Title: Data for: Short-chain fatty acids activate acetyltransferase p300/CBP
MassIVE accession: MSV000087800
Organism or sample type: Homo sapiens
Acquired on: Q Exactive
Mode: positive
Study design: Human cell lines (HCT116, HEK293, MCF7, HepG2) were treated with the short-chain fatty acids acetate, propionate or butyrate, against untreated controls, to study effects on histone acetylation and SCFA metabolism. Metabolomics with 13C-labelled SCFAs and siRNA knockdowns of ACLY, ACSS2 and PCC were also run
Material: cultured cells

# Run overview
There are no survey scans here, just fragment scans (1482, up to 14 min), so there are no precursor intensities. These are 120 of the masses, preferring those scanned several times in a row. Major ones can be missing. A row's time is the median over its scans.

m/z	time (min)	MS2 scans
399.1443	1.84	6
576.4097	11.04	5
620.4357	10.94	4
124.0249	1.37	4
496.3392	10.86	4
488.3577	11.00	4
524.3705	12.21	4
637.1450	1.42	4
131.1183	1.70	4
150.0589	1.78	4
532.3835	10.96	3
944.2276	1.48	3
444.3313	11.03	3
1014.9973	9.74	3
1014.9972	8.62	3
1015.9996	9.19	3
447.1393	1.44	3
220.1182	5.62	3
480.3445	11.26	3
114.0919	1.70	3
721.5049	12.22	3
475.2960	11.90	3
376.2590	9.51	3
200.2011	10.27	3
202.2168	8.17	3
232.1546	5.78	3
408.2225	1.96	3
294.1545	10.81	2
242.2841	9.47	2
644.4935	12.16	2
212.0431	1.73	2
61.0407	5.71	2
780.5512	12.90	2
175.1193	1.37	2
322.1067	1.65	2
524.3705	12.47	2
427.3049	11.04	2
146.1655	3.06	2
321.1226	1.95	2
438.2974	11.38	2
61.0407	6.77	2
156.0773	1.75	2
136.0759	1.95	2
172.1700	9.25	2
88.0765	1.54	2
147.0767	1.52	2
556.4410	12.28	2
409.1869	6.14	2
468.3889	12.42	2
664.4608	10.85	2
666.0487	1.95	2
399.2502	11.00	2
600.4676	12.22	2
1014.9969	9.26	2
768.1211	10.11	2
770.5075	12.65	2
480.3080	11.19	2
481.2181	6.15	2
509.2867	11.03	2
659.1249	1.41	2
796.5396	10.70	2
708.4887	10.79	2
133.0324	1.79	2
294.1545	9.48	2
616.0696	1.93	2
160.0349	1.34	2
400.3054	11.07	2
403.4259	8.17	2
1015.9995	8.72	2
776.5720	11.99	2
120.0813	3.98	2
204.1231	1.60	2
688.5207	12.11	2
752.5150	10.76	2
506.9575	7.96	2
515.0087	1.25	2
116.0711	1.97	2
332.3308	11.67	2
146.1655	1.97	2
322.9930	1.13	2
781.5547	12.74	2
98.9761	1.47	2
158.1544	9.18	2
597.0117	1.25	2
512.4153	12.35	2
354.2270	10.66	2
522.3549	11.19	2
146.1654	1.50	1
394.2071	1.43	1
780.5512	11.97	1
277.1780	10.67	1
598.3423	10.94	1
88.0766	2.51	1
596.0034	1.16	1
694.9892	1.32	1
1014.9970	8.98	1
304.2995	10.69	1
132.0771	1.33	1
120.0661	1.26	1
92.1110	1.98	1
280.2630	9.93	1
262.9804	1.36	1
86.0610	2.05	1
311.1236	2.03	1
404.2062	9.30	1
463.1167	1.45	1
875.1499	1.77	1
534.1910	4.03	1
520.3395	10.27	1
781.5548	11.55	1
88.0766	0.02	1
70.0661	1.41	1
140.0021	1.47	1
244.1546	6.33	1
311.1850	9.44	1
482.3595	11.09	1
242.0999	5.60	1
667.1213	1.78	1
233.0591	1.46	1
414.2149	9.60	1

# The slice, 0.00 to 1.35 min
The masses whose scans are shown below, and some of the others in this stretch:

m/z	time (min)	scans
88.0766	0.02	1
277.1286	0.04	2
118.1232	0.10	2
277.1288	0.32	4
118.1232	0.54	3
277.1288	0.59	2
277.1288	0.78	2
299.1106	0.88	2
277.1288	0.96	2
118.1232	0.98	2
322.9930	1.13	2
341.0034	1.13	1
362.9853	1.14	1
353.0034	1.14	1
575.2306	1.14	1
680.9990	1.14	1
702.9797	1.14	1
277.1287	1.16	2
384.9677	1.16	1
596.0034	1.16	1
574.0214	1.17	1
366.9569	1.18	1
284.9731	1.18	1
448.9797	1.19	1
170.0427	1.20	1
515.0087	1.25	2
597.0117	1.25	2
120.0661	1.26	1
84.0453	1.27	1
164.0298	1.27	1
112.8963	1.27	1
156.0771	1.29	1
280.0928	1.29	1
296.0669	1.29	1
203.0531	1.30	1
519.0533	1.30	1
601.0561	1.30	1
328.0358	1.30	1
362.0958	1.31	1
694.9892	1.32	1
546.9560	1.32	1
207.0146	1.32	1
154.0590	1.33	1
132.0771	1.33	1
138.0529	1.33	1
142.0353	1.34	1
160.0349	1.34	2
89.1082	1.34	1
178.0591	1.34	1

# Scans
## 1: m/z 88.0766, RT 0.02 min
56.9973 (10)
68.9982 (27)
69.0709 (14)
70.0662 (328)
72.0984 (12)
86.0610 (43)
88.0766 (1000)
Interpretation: Neutral losses: H2O to 70.0662. Best ion formula, uncertain: C4H10NO+. Confidence 0.75.

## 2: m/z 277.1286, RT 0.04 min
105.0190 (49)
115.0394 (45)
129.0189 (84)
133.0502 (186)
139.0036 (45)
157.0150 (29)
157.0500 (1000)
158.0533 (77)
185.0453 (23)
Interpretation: Putatively Triethyl citrate (C12H20O7, [M+H]+): CCOC(=O)CC(O)(CC(=O)OCC)C(=O)OCC

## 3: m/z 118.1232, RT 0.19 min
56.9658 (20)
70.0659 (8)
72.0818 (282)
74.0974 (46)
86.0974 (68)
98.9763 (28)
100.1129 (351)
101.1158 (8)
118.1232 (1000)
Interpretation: Best structure, with high confidence: N,N-Diethylethanolamine, CCN(CC)CCO (C6H15NO, [M+H]+). Confidence 0.98. Class: Organonitrogen compounds.
Possible structures for C6H15NO [M+H]+ (probability):
N,N-Diethylethanolamine, CCN(CC)CCO: 0.98
other: 0.02

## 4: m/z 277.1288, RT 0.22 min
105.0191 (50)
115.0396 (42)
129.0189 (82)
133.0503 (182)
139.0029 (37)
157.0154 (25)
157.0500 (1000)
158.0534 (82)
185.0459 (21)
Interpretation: Assigned product ions: 157.0500 C7H9O4+, 133.0503 C5H9O4+, 129.0189 C5H5O4+, 115.0396 C5H7O3+, 105.0191 C3H5O4+. Neutral formula C12H20O7 ([M+H]+); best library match Triethyl citrate, SMILES CCOC(=O)CC(O)(CC(=O)OCC)C(=O)OCC.

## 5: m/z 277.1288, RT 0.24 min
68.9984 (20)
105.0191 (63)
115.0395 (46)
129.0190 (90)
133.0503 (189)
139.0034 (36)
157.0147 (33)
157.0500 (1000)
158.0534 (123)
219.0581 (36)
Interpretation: Assigned product ions: 157.0500 C7H9O4+, 133.0503 C5H9O4+, 129.0190 C5H5O4+, 105.0191 C3H5O4+. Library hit: Triethyl citrate; C12H20O7; [M+H]+; CCOC(=O)CC(O)(CC(=O)OCC)C(=O)OCC.

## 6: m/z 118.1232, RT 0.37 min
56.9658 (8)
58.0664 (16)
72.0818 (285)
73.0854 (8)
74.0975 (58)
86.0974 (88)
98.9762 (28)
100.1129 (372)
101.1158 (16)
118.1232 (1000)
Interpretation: Fragments: 100.1129 C6H14N+, 72.0818 C4H10N+. Best structure, with high confidence: N,N-Diethylethanolamine, CCN(CC)CCO (C6H15NO, [M+H]+). Confidence 0.98.
Possible structures for C6H15NO [M+H]+ (probability):
N,N-Diethylethanolamine, CCN(CC)CCO: 0.98
other: 0.02

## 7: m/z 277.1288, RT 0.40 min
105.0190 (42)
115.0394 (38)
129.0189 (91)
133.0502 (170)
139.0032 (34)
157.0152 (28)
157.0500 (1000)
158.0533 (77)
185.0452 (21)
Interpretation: Peaks explained: 157.0500 C7H9O4+, 133.0502 C5H9O4+, 129.0189 C5H5O4+, 115.0394 C5H7O3+, 105.0190 C3H5O4+. Neutral formula C12H20O7 ([M+H]+); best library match Triethyl citrate, SMILES C(C)OC(=O)C(O)(CC(=O)OCC)CC(=O)OCC.

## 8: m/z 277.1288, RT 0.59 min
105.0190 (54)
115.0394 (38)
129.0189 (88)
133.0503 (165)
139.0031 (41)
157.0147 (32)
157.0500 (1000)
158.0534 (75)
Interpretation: Fragments: 157.0500 C7H9O4+, 133.0503 C5H9O4+. Putatively Triethyl citrate (C12H20O7, [M+H]+): CCOC(=O)CC(O)(CC(=O)OCC)C(=O)OCC

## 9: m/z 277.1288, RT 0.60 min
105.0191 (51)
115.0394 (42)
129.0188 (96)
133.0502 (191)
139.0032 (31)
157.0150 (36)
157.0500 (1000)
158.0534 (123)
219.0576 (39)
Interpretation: Fragments: 157.0500 C7H9O4+, 133.0502 C5H9O4+, 129.0188 C5H5O4+, 105.0191 C3H5O4+. [M+H]+, C12H20O7, CCOC(=O)CC(O)(CC(=O)OCC)C(=O)OCC, Triethyl citrate [level 2]

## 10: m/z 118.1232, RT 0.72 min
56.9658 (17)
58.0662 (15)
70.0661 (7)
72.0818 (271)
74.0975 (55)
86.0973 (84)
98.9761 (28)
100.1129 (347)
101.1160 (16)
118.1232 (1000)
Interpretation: Fragment formulas: 100.1129 C6H14N+, 86.0973 C5H12N+, 74.0975 C4H12N+, 72.0818 C4H10N+. Best structure, with high confidence: N,N-Diethylethanolamine, CCN(CC)CCO (C6H15NO, [M+H]+). Confidence 0.98. Class: Organonitrogen compounds.
Possible structures for C6H15NO [M+H]+ (probability):
N,N-Diethylethanolamine, CCN(CC)CCO: 0.98
other: 0.02

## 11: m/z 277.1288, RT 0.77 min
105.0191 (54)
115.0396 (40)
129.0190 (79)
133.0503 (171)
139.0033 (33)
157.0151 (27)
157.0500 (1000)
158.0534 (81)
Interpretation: Assigned product ions: 157.0500 C7H9O4+, 133.0503 C5H9O4+, 129.0190 C5H5O4+. Neutral formula C12H20O7 ([M+H]+); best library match Triethyl citrate, SMILES CCOC(=O)CC(O)(CC(=O)OCC)C(=O)OCC.

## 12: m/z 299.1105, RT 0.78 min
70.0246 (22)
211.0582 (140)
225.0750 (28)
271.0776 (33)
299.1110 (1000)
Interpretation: [M+Na]+ of C12H20O7: Triethyl citrate, CCOC(=O)CC(O)(CC(=O)OCC)C(=O)OCC, or an isomer much like it. Confidence 0.96.
Possible structures for C12H20O7 [M+Na]+ (probability):
Triethyl citrate, CCOC(=O)CC(O)(CC(=O)OCC)C(=O)OCC: 0.46
other: 0.54

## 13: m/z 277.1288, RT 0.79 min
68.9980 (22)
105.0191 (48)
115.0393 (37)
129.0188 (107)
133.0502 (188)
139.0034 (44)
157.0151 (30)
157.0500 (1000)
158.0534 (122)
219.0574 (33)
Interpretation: Peaks explained: 157.0500 C7H9O4+, 133.0502 C5H9O4+. [M+H]+ of Triethyl citrate (C12H20O7); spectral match. CCOC(=O)CC(O)(CC(=O)OCC)C(=O)OCC

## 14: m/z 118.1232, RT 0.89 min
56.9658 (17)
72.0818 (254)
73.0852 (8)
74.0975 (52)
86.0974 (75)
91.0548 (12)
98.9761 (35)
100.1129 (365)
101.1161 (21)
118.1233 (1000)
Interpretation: Fragments: 100.1129 C6H14N+, 72.0818 C4H10N+. Best structure, with high confidence: N,N-Diethylethanolamine, CCN(CC)CCO (C6H15NO, [M+H]+). Confidence 0.97.
Possible structures for C6H15NO [M+H]+ (probability):
N,N-Diethylethanolamine, CCN(CC)CCO: 0.97
other: 0.03

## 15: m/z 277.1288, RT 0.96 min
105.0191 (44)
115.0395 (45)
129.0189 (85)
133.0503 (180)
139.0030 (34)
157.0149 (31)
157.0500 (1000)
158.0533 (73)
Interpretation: Assigned ions: 157.0500 C7H9O4+, 133.0503 C5H9O4+, 129.0189 C5H5O4+, 115.0395 C5H7O3+, 105.0191 C3H5O4+. [M+H]+ of Triethyl citrate (C12H20O7); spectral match. CCOC(=O)CC(O)(CC(=O)OCC)C(=O)OCC

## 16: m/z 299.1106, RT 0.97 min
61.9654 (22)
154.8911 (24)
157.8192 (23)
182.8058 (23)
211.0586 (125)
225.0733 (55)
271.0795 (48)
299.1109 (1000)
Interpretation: Fragment formulas: 271.0795 C10H16NaO7+, 225.0733 C9H14NaO5+, 211.0586 C8H12NaO5+. [M+Na]+ of C12H20O7: Triethyl citrate, CCOC(=O)CC(O)(CC(=O)OCC)C(=O)OCC, or an isomer much like it. Confidence 0.93. Class: Carboxylic acids and derivatives.
Possible structures for C12H20O7 [M+Na]+ (probability):
Triethyl citrate, CCOC(=O)CC(O)(CC(=O)OCC)C(=O)OCC: 0.45
other: 0.55

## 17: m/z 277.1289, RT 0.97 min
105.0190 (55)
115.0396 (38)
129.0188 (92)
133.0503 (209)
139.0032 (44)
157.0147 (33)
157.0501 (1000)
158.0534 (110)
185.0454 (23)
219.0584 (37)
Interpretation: Assigned ions: 157.0501 C7H9O4+, 133.0503 C5H9O4+. Level 2: Triethyl citrate | C12H20O7 | [M+H]+ | CCOC(=O)CC(O)(CC(=O)OCC)C(=O)OCC

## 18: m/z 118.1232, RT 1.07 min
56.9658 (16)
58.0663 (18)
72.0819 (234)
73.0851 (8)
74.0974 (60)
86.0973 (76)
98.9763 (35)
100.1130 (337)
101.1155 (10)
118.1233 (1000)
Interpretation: Fragment formulas: 100.1130 C6H14N+, 86.0973 C5H12N+, 72.0819 C4H10N+. Best structure, with high confidence: N,N-Diethylethanolamine, CCN(CC)CCO (C6H15NO, [M+H]+). Confidence 0.98.
Possible structures for C6H15NO [M+H]+ (probability):
N,N-Diethylethanolamine, CCN(CC)CCO: 0.98
other: 0.02

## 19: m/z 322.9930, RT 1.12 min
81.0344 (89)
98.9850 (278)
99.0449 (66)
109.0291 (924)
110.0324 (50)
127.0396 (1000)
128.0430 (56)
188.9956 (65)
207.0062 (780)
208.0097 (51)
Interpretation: Assigned product ions: 127.0396 C6H7O3+, 109.0291 C6H5O2+, 98.9850 H4O4P+, 81.0344 C5H5O+. Composition C6H13O11P2+; not identified further. Confidence 1.00.

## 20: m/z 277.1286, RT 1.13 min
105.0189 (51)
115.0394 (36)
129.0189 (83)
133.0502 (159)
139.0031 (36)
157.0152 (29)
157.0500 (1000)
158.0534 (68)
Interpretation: Fragments: 157.0500 C7H9O4+, 133.0502 C5H9O4+, 129.0189 C5H5O4+. [M+H]+, C12H20O7, CCOC(=O)CC(O)(CC(=O)OCC)C(=O)OCC, Triethyl citrate [level 2]

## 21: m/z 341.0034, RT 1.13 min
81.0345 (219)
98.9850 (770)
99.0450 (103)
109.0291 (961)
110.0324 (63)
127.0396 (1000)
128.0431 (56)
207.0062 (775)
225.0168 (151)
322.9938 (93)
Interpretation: Fragments: 127.0396 C6H7O3+, 109.0291 C6H5O2+. Likely formula C6H14O12P2 ([M+H]+, ion C6H15O12P2+). Confidence 0.99.
Possible structures for C6H14O12P2 [M+H]+ (probability):
1,6-di-O-phosphono-fructose, O=C(COP(=O)(O)O)C(O)C(O)C(O)COP(=O)(O)O: 0.16
Fosfructose, O=P(O)(O)OCC1OC(O)(COP(=O)(O)O)C(O)C1O: 0.14
1D-Myo-inositol 1,3-bisphosphate, O=P(O)(O)OC1C(O)C(O)C(O)C(OP(=O)(O)O)C1O: 0.09
Glucose-1,6-diphosphate, O=P(O)(O)OCC1OC(OP(=O)(O)O)C(O)C(O)C1O: 0.07
O=P(O)(O)OCC1OC(O)C(OP(=O)(O)O)C(O)C1O (in silico): 0.04
other: 0.50

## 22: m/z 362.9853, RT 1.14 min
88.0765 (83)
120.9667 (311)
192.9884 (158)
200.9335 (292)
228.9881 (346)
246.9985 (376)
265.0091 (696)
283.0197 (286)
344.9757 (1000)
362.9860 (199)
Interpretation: Comes out with scan 21, and the two masses fit one molecule, C6H14O12P2, as [M+H]+ there and [M+Na]+ here. The ion is then C6H14NaO12P2+.

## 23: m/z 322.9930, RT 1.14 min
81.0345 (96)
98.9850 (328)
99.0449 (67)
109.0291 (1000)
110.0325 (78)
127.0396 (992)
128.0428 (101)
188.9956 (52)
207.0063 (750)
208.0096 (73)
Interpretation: Comes out with scan 21, and together they fit one molecule, C6H14O12P2, as [M+H]+ there and [M+H-H2O]+ here. The ion is then C6H13O11P2+.

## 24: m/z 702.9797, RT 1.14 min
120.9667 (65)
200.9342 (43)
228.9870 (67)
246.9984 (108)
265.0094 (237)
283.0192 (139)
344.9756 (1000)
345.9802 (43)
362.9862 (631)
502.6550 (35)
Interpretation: Elutes with scan 21, and together they fit one molecule, C6H14O12P2, as [M+H]+ there and [2M+Na]+ here. Without that clue: Formula only (level 4): C19H21BrF2O21, [M+H]+.

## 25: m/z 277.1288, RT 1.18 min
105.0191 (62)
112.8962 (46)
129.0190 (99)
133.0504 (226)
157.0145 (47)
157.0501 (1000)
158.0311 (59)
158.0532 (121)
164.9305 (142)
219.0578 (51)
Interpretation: Assigned ions: 157.0501 C7H9O4+, 133.0504 C5H9O4+, 129.0190 C5H5O4+, 105.0191 C3H5O4+. Level 2: Triethyl citrate | C12H20O7 | [M+H]+ | CCOC(=O)CC(O)(CC(=O)OCC)C(=O)OCC

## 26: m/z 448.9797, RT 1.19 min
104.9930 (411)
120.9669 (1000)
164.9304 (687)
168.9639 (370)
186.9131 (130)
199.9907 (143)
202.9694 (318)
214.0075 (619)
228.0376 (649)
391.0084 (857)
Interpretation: Reads as inorganic or metal-containing ion. A better scan would help confirm this. Confidence 0.51.

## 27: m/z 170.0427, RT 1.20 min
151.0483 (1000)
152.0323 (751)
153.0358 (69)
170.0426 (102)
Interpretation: Neutral losses: H2O to 152.0323. Composition C5H9NNaO4+; not identified further. A better scan would help confirm this. Some main peaks are unassigned, so the spectrum may be mixed.

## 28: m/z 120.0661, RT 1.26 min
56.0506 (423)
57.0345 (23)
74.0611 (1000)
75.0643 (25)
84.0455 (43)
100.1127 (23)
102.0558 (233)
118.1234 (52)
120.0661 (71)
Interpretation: Peaks explained: 102.0558 C4H8NO2+, 84.0455 C4H6NO+, 74.0611 C3H8NO+, 56.0506 C3H6N+. Likely formula C4H9NO3 ([M+H]+, ion C4H10NO3+). Confidence 1.00. Class: Carboxylic acids and derivatives.
Possible structures for C4H9NO3 [M+H]+ (probability):
threonine, CC(O)C(N)C(=O)O: 0.16
other: 0.84

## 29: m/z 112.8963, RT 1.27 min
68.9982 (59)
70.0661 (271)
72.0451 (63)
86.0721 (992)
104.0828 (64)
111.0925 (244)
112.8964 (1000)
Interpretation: Unknown.

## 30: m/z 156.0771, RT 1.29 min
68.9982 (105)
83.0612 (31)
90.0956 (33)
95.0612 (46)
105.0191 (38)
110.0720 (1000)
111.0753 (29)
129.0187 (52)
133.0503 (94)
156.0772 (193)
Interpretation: Neutral losses: CH2O2 to 110.0720. Assigned product ions: 110.0720 C5H8N3+, 95.0612 C5H7N2+, 68.9982 C3HO2+. Likely histidine, NC(Cc1c[nH]cn1)C(=O)O (C6H9N3O2, [M+H]+). Confidence 0.85.
Possible structures for C6H9N3O2 [M+H]+ (probability):
histidine, NC(Cc1c[nH]cn1)C(=O)O: 0.85
[2-amino-2-(1H-imidazol-5-yl)ethyl] formate, NC(COC=O)c1cnc[nH]1: 0.04
other: 0.11

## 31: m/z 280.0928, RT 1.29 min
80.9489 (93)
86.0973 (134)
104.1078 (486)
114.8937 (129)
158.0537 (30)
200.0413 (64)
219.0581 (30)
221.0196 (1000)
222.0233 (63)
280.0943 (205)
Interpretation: Neutral losses: C3H9N to 221.0196. Likely Glycero-3-phosphocholine, C[N+](C)(C)CCOP(=O)([O-])OCC(O)CO (C8H20NO6P, [M+Na]+). Confidence 0.77. Class: Glycerophospholipids. A better scan would help confirm this.
Possible structures for C8H20NO6P [M+Na]+ (probability):
Glycero-3-phosphocholine, C[N+](C)(C)CCOP(=O)([O-])OCC(O)CO: 0.77
other: 0.23

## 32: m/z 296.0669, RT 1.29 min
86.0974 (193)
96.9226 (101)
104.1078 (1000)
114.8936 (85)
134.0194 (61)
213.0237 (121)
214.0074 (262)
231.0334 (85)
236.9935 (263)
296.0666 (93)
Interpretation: Comes out with scan 31, and together they fit one molecule, C8H20NO6P, as [M+Na]+ there and [M+K]+ here. From this scan alone: Neutral losses: C3H9N to 236.9935. Low-mass fragments fit 104.1078 C5H14NO+, 86.0974 C5H12N+. Often a marker: 104.1078 (choline), 86.0974 (leucine or isoleucine immonium); isomers are possible.

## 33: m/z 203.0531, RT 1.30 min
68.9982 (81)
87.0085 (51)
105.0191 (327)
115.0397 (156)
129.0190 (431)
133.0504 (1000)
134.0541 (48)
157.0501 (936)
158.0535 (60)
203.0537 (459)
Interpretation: Low-mass fragments fit 105.0191 C3H5O4+.

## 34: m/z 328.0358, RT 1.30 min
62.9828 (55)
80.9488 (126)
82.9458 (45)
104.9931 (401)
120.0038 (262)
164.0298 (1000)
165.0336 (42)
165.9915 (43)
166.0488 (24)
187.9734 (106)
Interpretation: Ranked ion formulas (unconfirmed): C13H9F3N3O2S+, score 0.14.

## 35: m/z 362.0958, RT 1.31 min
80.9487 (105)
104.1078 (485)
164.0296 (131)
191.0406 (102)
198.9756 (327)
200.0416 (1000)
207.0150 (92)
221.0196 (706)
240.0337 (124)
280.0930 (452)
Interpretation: Low-mass fragments fit 104.1078 C5H14NO+. Often a marker: 104.1078 (choline); isomers are possible.

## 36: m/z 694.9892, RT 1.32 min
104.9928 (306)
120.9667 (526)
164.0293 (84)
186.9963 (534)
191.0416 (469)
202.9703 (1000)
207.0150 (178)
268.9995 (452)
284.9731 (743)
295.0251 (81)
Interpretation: Reads as inorganic or metal-containing ion. Confidence 0.80.

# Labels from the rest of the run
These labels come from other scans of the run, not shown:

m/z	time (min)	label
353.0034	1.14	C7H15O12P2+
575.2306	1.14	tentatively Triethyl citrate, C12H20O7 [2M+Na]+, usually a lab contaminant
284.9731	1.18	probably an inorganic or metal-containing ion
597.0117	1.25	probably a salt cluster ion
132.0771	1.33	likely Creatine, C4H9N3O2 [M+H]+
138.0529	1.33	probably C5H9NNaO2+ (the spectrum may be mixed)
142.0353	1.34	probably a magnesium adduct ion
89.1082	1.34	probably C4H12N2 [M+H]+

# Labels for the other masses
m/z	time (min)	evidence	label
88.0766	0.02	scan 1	tentatively C4H10NO+
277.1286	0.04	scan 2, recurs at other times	putatively Triethyl citrate, C12H20O7 [M+H]+, usually a lab contaminant (perhaps background, or a peak's tail)
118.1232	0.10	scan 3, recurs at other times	N,N-Diethylethanolamine, C6H15NO [M+H]+, usually a lab contaminant (perhaps background, or a peak's tail)
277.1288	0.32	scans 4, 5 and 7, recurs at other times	putatively Triethyl citrate, C12H20O7 [M+H]+, usually a lab contaminant (perhaps background, or a peak's tail)
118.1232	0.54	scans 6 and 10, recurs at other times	N,N-Diethylethanolamine, C6H15NO [M+H]+, usually a lab contaminant (perhaps background, or a peak's tail)
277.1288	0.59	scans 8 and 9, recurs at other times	putatively Triethyl citrate, C12H20O7 [M+H]+, usually a lab contaminant (perhaps background, or a peak's tail)
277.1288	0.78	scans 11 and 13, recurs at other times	putatively Triethyl citrate, C12H20O7 [M+H]+, usually a lab contaminant (perhaps background, or a peak's tail)
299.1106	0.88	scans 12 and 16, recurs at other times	Triethyl citrate or an isomer, C12H20O7 [M+Na]+, usually a lab contaminant (perhaps background, or a peak's tail)
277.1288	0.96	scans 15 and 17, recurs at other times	putatively Triethyl citrate, C12H20O7 [M+H]+, usually a lab contaminant (perhaps background, or a peak's tail)
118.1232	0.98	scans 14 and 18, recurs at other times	N,N-Diethylethanolamine, C6H15NO [M+H]+, usually a lab contaminant (perhaps background, or a peak's tail)
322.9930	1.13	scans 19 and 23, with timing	probably [M+H-H2O]+ of the molecule that gives 341.0034 (C6H14O12P2)
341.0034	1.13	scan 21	probably C6H14O12P2 [M+H]+
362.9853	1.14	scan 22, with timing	probably [M+Na]+ of the molecule that gives 341.0034 (C6H14O12P2)
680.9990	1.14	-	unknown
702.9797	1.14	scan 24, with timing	probably C19H21BrF2O21 [M+H]+, though it may just be [2M+Na]+ of the molecule that gives 341.0034 (C6H14O12P2)
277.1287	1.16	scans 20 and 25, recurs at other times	putatively Triethyl citrate, C12H20O7 [M+H]+, usually a lab contaminant (perhaps background, or a peak's tail)
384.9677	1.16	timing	probably [M+2Na-H]+ of the molecule that gives 341.0034 (C6H14O12P2)
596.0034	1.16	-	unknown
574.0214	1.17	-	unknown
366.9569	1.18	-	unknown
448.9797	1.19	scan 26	probably an inorganic or metal-containing ion
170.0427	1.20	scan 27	probably C5H9NNaO4+ (the spectrum may be mixed)
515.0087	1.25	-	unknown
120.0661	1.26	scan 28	probably C4H9NO3 [M+H]+
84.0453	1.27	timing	probably [M+H-2H2O]+ of the molecule that gives 120.0661 (C4H9NO3)
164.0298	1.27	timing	probably [M+2Na-H]+ of the molecule that gives 120.0661 (C4H9NO3)
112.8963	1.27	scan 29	unknown
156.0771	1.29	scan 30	likely histidine, C6H9N3O2 [M+H]+
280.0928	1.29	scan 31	likely Glycero-3-phosphocholine, C8H20NO6P [M+Na]+
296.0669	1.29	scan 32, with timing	probably [M+K]+ of the molecule that gives 280.0928 (likely Glycero-3-phosphocholine)
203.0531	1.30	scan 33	unknown
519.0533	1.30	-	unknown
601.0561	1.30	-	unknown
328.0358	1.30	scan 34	unknown
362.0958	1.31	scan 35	unknown
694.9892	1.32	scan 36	probably an inorganic or metal-containing ion
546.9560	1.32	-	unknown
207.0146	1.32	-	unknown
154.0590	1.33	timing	probably [M+Na]+ of the molecule that gives 132.0771 (likely Creatine)
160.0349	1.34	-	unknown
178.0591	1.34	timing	probably [M+Na]+ of the molecule that gives 156.0771 (likely histidine)

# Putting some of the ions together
- At 1.13 min, 4 masses probably come from one molecule, C6H14O12P2: 341.0034 [M+H]+, 362.9853 [M+Na]+, 322.9930 [M+H-H2O]+ and 384.9677 [M+2Na-H]+.
- At 1.26 min, 3 masses probably come from one molecule, C4H9NO3: 120.0661 [M+H]+, 84.0453 [M+H-2H2O]+ and 164.0298 [M+2Na-H]+.
- At 1.29 min, 2 masses probably come from one molecule, likely histidine (C6H9N3O2): 156.0771 [M+H]+ and 178.0591 [M+Na]+.
- At 1.29 min, 2 masses probably come from one molecule, likely Glycero-3-phosphocholine (C8H20NO6P): 280.0928 [M+Na]+ and 296.0669 [M+K]+.
- At 1.33 min, 2 masses probably come from one molecule, likely Creatine (C4H9N3O2): 132.0771 [M+H]+ and 154.0590 [M+Na]+.